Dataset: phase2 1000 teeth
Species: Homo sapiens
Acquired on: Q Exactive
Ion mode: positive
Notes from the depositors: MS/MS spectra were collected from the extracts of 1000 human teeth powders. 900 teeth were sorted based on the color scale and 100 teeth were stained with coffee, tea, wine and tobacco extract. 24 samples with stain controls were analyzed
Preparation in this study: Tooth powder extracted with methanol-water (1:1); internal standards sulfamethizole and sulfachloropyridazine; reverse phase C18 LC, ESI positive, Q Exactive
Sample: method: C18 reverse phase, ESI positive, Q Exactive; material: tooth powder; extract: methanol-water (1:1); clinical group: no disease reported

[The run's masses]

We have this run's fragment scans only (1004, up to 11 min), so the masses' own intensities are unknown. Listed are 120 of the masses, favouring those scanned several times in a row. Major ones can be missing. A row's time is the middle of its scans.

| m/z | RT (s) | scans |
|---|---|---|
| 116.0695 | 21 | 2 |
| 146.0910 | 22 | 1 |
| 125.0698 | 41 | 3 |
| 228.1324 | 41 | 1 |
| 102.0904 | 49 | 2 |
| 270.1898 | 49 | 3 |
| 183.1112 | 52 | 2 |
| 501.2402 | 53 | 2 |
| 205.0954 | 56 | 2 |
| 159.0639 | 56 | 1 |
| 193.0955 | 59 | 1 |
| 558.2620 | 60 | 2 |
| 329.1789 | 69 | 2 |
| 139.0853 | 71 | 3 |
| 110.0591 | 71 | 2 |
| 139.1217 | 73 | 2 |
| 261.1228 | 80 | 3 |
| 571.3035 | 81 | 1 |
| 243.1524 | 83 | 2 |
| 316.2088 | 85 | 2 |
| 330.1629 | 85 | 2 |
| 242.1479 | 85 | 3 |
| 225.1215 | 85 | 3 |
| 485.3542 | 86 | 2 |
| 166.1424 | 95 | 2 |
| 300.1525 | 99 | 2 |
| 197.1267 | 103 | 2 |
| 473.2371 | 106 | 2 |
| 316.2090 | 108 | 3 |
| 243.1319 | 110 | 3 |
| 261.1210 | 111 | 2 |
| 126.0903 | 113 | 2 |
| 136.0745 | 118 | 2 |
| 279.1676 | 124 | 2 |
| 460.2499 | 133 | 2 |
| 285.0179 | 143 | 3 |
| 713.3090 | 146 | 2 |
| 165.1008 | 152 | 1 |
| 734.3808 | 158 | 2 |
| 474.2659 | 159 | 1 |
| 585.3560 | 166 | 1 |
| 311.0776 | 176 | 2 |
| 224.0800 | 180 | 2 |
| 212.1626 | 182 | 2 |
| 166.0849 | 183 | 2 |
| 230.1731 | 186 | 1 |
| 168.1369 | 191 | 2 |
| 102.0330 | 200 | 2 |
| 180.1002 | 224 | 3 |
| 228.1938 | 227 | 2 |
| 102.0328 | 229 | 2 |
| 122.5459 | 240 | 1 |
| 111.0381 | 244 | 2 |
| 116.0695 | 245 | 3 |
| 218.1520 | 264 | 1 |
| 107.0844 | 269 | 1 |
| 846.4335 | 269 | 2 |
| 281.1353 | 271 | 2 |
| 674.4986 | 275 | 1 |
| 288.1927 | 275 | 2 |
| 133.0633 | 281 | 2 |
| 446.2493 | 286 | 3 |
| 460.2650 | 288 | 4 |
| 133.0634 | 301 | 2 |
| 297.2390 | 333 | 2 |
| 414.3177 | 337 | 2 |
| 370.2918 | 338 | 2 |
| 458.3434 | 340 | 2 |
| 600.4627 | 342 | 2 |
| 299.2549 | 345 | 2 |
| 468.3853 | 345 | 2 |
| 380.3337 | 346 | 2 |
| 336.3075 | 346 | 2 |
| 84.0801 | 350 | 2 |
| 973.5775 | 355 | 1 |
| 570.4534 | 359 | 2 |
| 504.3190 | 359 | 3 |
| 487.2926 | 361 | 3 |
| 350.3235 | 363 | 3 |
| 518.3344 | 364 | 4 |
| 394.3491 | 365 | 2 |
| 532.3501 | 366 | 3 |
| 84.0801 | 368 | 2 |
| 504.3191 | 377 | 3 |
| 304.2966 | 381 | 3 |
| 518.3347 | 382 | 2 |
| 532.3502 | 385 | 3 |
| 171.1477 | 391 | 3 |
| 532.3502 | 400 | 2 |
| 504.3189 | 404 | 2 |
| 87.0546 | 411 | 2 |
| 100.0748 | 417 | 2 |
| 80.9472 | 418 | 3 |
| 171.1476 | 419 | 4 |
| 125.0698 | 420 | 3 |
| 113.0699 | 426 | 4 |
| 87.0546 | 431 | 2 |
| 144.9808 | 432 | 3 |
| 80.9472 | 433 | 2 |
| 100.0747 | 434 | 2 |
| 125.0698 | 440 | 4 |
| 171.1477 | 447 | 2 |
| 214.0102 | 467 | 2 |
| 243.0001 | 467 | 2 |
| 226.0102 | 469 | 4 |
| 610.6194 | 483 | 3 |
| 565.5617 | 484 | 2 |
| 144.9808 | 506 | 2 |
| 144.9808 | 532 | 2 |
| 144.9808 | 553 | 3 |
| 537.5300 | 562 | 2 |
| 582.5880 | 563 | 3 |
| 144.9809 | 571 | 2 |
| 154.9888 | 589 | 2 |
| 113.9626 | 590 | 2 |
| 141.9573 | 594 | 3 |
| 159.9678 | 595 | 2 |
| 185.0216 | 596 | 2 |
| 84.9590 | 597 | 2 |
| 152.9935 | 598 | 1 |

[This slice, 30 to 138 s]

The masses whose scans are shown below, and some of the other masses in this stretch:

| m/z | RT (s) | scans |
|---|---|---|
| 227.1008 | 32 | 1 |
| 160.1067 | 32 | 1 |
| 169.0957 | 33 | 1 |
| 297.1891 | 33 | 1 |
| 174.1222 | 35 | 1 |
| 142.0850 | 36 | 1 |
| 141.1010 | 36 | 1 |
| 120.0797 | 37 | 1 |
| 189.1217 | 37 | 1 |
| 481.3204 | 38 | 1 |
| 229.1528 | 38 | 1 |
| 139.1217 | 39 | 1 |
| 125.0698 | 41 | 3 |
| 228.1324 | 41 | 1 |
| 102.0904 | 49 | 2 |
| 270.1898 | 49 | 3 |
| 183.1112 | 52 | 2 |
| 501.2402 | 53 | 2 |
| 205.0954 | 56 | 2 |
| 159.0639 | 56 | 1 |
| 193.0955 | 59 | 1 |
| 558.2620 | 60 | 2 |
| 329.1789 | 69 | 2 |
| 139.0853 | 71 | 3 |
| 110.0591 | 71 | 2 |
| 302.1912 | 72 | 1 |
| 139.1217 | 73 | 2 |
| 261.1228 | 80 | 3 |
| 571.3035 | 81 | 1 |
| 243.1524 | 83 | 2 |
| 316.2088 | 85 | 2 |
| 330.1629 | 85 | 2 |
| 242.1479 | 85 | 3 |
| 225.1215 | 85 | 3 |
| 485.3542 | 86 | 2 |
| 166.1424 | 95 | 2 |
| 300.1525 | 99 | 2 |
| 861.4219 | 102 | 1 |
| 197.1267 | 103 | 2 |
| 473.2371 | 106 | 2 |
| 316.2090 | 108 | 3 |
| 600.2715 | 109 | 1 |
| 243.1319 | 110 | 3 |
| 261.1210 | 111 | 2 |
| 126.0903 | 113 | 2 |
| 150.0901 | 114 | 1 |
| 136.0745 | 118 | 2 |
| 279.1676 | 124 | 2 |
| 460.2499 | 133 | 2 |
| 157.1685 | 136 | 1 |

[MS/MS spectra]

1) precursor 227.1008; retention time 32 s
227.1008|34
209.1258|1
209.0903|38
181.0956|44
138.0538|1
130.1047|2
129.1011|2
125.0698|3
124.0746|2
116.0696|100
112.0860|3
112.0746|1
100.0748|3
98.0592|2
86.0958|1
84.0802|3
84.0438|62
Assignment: [M+H]+ of C10H14N2O4. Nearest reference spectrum PyroGlu-Pro, C1(=O)CCC(C(=O)N2CCCC2C(=O)O)N1; the fit is partial, so an isomer is as likely. Compound class: Carboxylic acids and derivatives.
Peak formulas, by exact mass: m/z 84.0438 C4H6NO+ | m/z 84.0802 C5H10N+ | m/z 86.0958 C5H12N+ | m/z 98.0592 C5H8NO+ | m/z 116.0696 C5H10NO2+ | m/z 138.0538 C7H8NO2+ | m/z 181.0956 C9H13N2O2+ | m/z 209.0903 C10H13N2O3+ | m/z 227.1008 precursor

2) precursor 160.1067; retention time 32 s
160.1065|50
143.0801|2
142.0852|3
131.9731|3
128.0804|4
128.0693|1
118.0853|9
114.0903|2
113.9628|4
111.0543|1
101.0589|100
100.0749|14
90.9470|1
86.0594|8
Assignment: C6H14N3O2+; most likely C6H13N3O2 as [M+H]+. No structure assigned. Estimated probability 1.00. Likely class: Carboxylic acids and derivatives.
Peak formulas, by exact mass: m/z 86.0594 C4H8NO+ | m/z 100.0749 C5H10NO+ | m/z 101.0589 C5H9O2+ | m/z 118.0853 C5H12NO2+ | m/z 128.0804 C5H10N3O+ | m/z 160.1065 precursor
Ranked candidates for C6H13N3O2 [M+H]+: Guanidinobutyric acid methyl ester, COC(=O)CCCNC(=N)N: 0.38 | delta-guanidinovaleric acid, N=C(N)NCCCCC(=O)O: 0.07 | not listed: 0.55

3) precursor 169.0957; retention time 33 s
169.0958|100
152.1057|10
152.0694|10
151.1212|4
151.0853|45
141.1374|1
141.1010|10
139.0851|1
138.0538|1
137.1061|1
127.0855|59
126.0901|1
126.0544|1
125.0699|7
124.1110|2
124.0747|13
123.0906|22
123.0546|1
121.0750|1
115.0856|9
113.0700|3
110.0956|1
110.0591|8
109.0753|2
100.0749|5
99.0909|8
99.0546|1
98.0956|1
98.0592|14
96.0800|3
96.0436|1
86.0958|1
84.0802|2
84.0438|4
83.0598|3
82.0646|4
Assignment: Composition C8H13N2O2+; not identified further. Estimated probability 1.00.
Peak formulas, by exact mass: m/z 82.0646 C5H8N+ | m/z 83.0598 C4H7N2+ | m/z 84.0438 C4H6NO+ | m/z 96.0800 C6H10N+ | m/z 98.0592 C5H8NO+ | m/z 99.0909 C5H11N2+ | m/z 100.0749 C5H10NO+ | m/z 110.0591 C6H8NO+ | m/z 113.0700 C5H9N2O+ | m/z 115.0856 C5H11N2O+ | m/z 123.0906 C7H11N2+ | m/z 124.0747 C7H10NO+ | m/z 125.0699 C6H9N2O+ | m/z 127.0855 C6H11N2O+ | m/z 141.1010 C7H13N2O+ | m/z 151.0853 C8H11N2O+ | m/z 152.0694 C8H10NO2+ | m/z 169.0958 precursor

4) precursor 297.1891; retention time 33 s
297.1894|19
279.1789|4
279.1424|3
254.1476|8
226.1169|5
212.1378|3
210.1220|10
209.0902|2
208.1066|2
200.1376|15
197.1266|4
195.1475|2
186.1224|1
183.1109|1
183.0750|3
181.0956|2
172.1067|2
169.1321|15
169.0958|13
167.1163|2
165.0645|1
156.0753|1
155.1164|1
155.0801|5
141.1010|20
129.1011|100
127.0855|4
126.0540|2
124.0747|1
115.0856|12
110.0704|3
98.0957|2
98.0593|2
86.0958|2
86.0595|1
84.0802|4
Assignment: Ion formula probably C14H25N4O3+. Estimated probability 0.86.
Peak formulas, by exact mass: m/z 115.0856 C5H11N2O+ | m/z 127.0855 C6H11N2O+ | m/z 129.1011 C6H13N2O+ | m/z 141.1010 C7H13N2O+ | m/z 155.0801 C7H11N2O2+ | m/z 169.0958 C8H13N2O2+ | m/z 169.1321 C9H17N2O+ | m/z 197.1266 C10H17N2O2+ | m/z 200.1376 C9H18N3O2+ | m/z 210.1220 C10H16N3O2+ | m/z 226.1169 C10H16N3O3+ | m/z 254.1476 C12H20N3O3+ | m/z 297.1894 precursor
Ranked candidates for C14H24N4O3 [M+H]+: CC1NC(=O)C(CCCCN)NC(=O)C2CCCN2C1=O: 0.09 | CC1NC(=O)C2CCCN2C(=O)C(CCCN)N(C)C1=O (in silico): 0.05 | CC1NC(=O)C2CCCN2C(=O)C(CCCCN)NC1=O (in silico): 0.04 | not listed: 0.82

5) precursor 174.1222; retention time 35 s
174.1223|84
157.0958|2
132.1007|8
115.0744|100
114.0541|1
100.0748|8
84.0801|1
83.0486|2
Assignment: C7H16N3O2+; most likely C7H15N3O2 as [M+H]+. No structure assigned. Estimated probability 0.99.
Peak formulas, by exact mass: m/z 100.0748 C5H10NO+ | m/z 115.0744 C6H11O2+ | m/z 132.1007 C6H14NO2+ | m/z 174.1223 precursor

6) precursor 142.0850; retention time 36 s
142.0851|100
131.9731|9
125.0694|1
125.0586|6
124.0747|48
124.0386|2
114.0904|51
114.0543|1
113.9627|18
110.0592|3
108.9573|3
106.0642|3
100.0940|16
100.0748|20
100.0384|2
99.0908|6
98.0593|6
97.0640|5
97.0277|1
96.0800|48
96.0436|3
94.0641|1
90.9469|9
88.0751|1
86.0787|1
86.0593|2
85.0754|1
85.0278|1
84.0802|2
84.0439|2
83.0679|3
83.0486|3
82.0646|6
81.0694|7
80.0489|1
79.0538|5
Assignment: Composition C7H12NO2+; not identified further. Estimated probability 0.98.
Peak formulas, by exact mass: m/z 79.0538 C6H7+ | m/z 81.0694 C6H9+ | m/z 82.0646 C5H8N+ | m/z 83.0486 C5H7O+ | m/z 84.0439 C4H6NO+ | m/z 96.0436 C5H6NO+ | m/z 96.0800 C6H10N+ | m/z 97.0640 C6H9O+ | m/z 98.0593 C5H8NO+ | m/z 100.0748 C5H10NO+ | m/z 106.0642 C7H8N+ | m/z 110.0592 C6H8NO+ | m/z 114.0904 C6H12NO+ | m/z 124.0747 C7H10NO+ | m/z 125.0586 C7H9O2+ | m/z 142.0851 precursor

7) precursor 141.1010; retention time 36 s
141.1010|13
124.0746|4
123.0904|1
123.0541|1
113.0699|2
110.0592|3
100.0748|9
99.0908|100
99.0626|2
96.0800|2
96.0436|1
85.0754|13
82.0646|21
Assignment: Composition C7H13N2O+; not identified further. Estimated probability 1.00.
Peak formulas, by exact mass: m/z 82.0646 C5H8N+ | m/z 85.0754 C4H9N2+ | m/z 99.0908 C5H11N2+ | m/z 100.0748 C5H10NO+ | m/z 141.1010 precursor

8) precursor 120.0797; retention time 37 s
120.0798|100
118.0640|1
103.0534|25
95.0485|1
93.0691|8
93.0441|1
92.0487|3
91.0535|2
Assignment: Composition C8H10N+; not identified further. Estimated probability 1.00.
Peak formulas, by exact mass: m/z 91.0535 C7H7+ | m/z 92.0487 C6H6N+ | m/z 93.0691 C7H9+ | m/z 103.0534 C8H7+ | m/z 120.0798 precursor

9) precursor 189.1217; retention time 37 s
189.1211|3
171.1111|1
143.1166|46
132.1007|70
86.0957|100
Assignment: C8H17N2O3+; most likely C8H16N2O3 as [M+H]+. No structure assigned. Estimated probability 0.98. Likely class: Carboxylic acids and derivatives.
Peak formulas, by exact mass: m/z 86.0957 C5H12N+ | m/z 132.1007 C6H14NO2+ | m/z 143.1166 C7H15N2O+ | m/z 189.1211 precursor
Ranked candidates for C8H16N2O3 [M+H]+: Gly-Ile, CCC(C)C(NC(=O)CN)C(=O)O: 0.16 | Gly-Leu, CC(C)CC(NC(=O)CN)C(=O)O: 0.12 | not listed: 0.72

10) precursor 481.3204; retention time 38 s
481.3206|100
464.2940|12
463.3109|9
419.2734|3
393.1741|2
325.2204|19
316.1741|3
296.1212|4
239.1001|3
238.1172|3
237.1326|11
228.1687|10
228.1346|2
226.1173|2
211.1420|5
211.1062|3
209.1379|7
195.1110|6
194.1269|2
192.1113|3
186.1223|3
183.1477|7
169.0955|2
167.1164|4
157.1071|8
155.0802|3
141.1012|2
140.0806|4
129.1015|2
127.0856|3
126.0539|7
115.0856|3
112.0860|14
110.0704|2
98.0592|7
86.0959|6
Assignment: Neutral losses: NH3 to 464.2940, H2O to 463.3109. Low-mass fragments fit 167.1164 C9H15N2O+, 157.1071 C6H13N4O+, 155.0802 C7H11N2O2+, 141.1012 C7H13N2O+, 140.0806 C6H10N3O+, 129.1015 C6H13N2O+, 127.0856 C6H11N2O+, 126.0539 C6H8NO2+, 115.0856 C5H11N2O+, 112.0860 C5H10N3+, 110.0704 C5H8N3+, 98.0592 C5H8NO+, 86.0959 C5H12N+.

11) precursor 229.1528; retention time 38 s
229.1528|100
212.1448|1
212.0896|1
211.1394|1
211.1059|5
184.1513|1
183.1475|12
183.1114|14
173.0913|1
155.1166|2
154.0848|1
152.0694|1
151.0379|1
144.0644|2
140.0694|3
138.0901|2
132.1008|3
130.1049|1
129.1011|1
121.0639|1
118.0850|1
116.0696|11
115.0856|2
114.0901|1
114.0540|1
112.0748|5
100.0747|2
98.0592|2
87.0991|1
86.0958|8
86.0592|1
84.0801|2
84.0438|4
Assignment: C11H21N2O3+; most likely C11H20N2O3 as [M+H]+. No structure assigned. Estimated probability 0.99. Likely class: Carboxylic acids and derivatives.
Peak formulas, by exact mass: m/z 84.0438 C4H6NO+ | m/z 84.0801 C5H10N+ | m/z 86.0592 C4H8NO+ | m/z 86.0958 C5H12N+ | m/z 98.0592 C5H8NO+ | m/z 100.0747 C5H10NO+ | m/z 112.0748 C6H10NO+ | m/z 114.0540 C5H8NO2+ | m/z 114.0901 C6H12NO+ | m/z 115.0856 C5H11N2O+ | m/z 116.0696 C5H10NO2+ | m/z 118.0850 C5H12NO2+ | m/z 121.0639 C8H9O+ | m/z 129.1011 C6H13N2O+ | m/z 132.1008 C6H14NO2+ | m/z 138.0901 C8H12NO+ | m/z 140.0694 C7H10NO2+ | m/z 144.0644 C6H10NO3+ | m/z 152.0694 C8H10NO2+ | m/z 154.0848 C8H12NO2+ | m/z 155.1166 C8H15N2O+ | m/z 173.0913 C7H13N2O3+ | m/z 183.1114 C9H15N2O2+ | m/z 183.1475 C10H19N2O+ | m/z 229.1528 precursor

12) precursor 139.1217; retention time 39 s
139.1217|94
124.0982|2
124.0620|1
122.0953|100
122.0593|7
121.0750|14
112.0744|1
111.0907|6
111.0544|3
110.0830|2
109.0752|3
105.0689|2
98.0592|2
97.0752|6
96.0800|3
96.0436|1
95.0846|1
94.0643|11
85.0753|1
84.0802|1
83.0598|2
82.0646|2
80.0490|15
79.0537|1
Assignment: Composition C8H15N2+; not identified further. Estimated probability 1.00.
Peak formulas, by exact mass: m/z 80.0490 C5H6N+ | m/z 94.0643 C6H8N+ | m/z 97.0752 C5H9N2+ | m/z 111.0907 C6H11N2+ | m/z 122.0953 C8H12N+ | m/z 139.1217 precursor

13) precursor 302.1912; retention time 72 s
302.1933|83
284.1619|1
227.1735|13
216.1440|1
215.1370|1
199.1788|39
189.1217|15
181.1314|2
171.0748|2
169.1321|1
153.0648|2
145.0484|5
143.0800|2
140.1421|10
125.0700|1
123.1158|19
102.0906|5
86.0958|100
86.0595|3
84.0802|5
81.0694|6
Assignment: Low-mass fragments fit 140.1421 C9H18N+, 123.1158 C9H15+, 86.0958 C5H12N+, 84.0802 C5H10N+, 81.0694 C6H9+.

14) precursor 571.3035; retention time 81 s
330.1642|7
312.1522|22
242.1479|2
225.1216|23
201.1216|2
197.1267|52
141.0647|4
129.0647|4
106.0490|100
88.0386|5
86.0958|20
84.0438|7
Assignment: Low-mass fragments fit 106.0490 C3H8NO3+, 88.0386 C3H6NO2+, 86.0958 C5H12N+, 84.0438 C4H6NO+.

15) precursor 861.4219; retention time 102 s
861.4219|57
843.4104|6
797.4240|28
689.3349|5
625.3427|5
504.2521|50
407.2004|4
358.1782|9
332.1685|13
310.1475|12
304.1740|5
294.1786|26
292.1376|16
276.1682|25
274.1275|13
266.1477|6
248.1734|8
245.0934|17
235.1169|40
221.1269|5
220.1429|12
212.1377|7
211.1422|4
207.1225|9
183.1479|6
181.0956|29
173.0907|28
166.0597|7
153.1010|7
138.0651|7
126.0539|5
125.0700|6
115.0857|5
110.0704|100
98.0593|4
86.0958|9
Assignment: C39H61N10O10S+; most likely C39H60N10O10S as [M+H]+. No structure assigned. Estimated probability 0.76.
Peak formulas, by exact mass: m/z 86.0958 C5H12N+ | m/z 110.0704 C5H8N3+ | m/z 115.0857 C5H11N2O+ | m/z 125.0700 C6H9N2O+ | m/z 126.0539 C6H8NO2+ | m/z 138.0651 C6H8N3O+ | m/z 153.1010 C8H13N2O+ | m/z 166.0597 C7H8N3O2+ | m/z 173.0907 C7H13N2O3+ | m/z 183.1479 C10H19N2O+ | m/z 207.1225 C10H15N4O+ | m/z 220.1429 C12H18N3O+ | m/z 248.1734 C14H22N3O+ | m/z 689.3349 C27H49N10O9S+ | m/z 843.4104 C39H59N10O9S+ | m/z 861.4219 precursor

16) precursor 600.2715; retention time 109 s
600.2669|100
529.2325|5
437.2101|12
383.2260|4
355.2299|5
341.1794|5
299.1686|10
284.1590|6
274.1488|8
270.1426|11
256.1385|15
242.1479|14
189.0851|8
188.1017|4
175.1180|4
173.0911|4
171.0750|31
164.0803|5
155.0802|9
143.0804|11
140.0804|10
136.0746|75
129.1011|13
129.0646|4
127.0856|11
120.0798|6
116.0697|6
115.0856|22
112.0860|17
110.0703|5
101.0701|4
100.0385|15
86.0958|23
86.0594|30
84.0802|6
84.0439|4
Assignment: Low-mass fragments fit 171.0750 C7H11N2O3+, 155.0802 C7H11N2O2+, 143.0804 C6H11N2O2+, 140.0804 C6H10N3O+, 136.0746 C8H10NO+, 129.1011 C6H13N2O+, 129.0646 C5H9N2O2+, 127.0856 C6H11N2O+, 120.0798 C8H10N+, 116.0697 C5H10NO2+, 115.0856 C5H11N2O+, 112.0860 C5H10N3+, 110.0703 C5H8N3+, 101.0701 C4H9N2O+, 100.0385 C4H6NO2+, 86.0958 C5H12N+, 86.0594 C4H8NO+, 84.0802 C5H10N+, 84.0439 C4H6NO+.

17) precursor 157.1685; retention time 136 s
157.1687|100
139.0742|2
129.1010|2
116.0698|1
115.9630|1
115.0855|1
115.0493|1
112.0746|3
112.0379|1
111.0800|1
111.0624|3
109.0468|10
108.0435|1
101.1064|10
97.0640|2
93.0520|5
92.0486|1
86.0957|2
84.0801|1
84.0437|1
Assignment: Ion formula probably C9H21N2+.

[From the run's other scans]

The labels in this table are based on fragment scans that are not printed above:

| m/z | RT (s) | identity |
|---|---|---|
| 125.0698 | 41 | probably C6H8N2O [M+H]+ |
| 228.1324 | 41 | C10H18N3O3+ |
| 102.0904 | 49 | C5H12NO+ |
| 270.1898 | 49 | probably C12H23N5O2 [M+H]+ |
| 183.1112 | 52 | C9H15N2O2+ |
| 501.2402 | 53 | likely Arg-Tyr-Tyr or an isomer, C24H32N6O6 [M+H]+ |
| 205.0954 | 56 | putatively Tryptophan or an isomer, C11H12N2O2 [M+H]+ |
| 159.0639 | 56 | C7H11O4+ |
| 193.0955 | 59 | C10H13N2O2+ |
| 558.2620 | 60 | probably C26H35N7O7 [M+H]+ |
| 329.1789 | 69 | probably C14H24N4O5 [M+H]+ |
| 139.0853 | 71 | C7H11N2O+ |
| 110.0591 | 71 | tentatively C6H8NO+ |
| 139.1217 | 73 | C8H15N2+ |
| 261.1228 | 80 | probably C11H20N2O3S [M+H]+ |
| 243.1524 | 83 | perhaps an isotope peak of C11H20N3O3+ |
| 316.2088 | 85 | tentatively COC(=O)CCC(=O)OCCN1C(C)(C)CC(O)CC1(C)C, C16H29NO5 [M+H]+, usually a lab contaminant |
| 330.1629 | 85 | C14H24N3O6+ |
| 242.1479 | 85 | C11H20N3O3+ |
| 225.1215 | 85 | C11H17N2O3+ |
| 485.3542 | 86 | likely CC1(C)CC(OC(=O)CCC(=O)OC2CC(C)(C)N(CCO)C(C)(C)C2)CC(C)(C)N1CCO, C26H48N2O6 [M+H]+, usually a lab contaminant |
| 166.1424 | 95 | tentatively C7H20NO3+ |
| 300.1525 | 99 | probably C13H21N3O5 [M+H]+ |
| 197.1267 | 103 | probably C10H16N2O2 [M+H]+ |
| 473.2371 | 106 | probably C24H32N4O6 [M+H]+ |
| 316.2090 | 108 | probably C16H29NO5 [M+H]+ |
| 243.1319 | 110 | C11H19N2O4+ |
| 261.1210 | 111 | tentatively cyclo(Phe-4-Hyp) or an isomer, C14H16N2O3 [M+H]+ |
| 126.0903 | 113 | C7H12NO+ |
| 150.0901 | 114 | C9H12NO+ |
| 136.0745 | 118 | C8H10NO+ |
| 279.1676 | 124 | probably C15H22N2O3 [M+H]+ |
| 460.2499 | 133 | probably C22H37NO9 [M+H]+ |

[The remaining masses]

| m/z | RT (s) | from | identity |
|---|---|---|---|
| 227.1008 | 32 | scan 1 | tentatively PyroGlu-Pro or an isomer, C10H14N2O4 [M+H]+ |
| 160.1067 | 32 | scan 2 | probably C6H13N3O2 [M+H]+ |
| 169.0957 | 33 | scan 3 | C8H13N2O2+ |
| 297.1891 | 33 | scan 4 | tentatively C14H25N4O3+ |
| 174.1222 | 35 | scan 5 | probably C7H15N3O2 [M+H]+ |
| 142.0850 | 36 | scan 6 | C7H12NO2+ |
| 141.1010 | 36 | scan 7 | C7H13N2O+ |
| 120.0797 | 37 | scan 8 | C8H10N+ |
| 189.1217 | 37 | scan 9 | probably C8H16N2O3 [M+H]+ |
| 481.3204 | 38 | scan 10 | not assigned |
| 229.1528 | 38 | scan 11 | probably C11H20N2O3 [M+H]+ |
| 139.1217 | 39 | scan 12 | C8H15N2+ |
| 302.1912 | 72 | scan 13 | not assigned |
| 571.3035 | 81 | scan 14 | not assigned |
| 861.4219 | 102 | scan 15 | probably C39H60N10O10S [M+H]+ |
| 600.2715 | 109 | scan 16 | not assigned |
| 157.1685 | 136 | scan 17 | tentatively C9H21N2+ |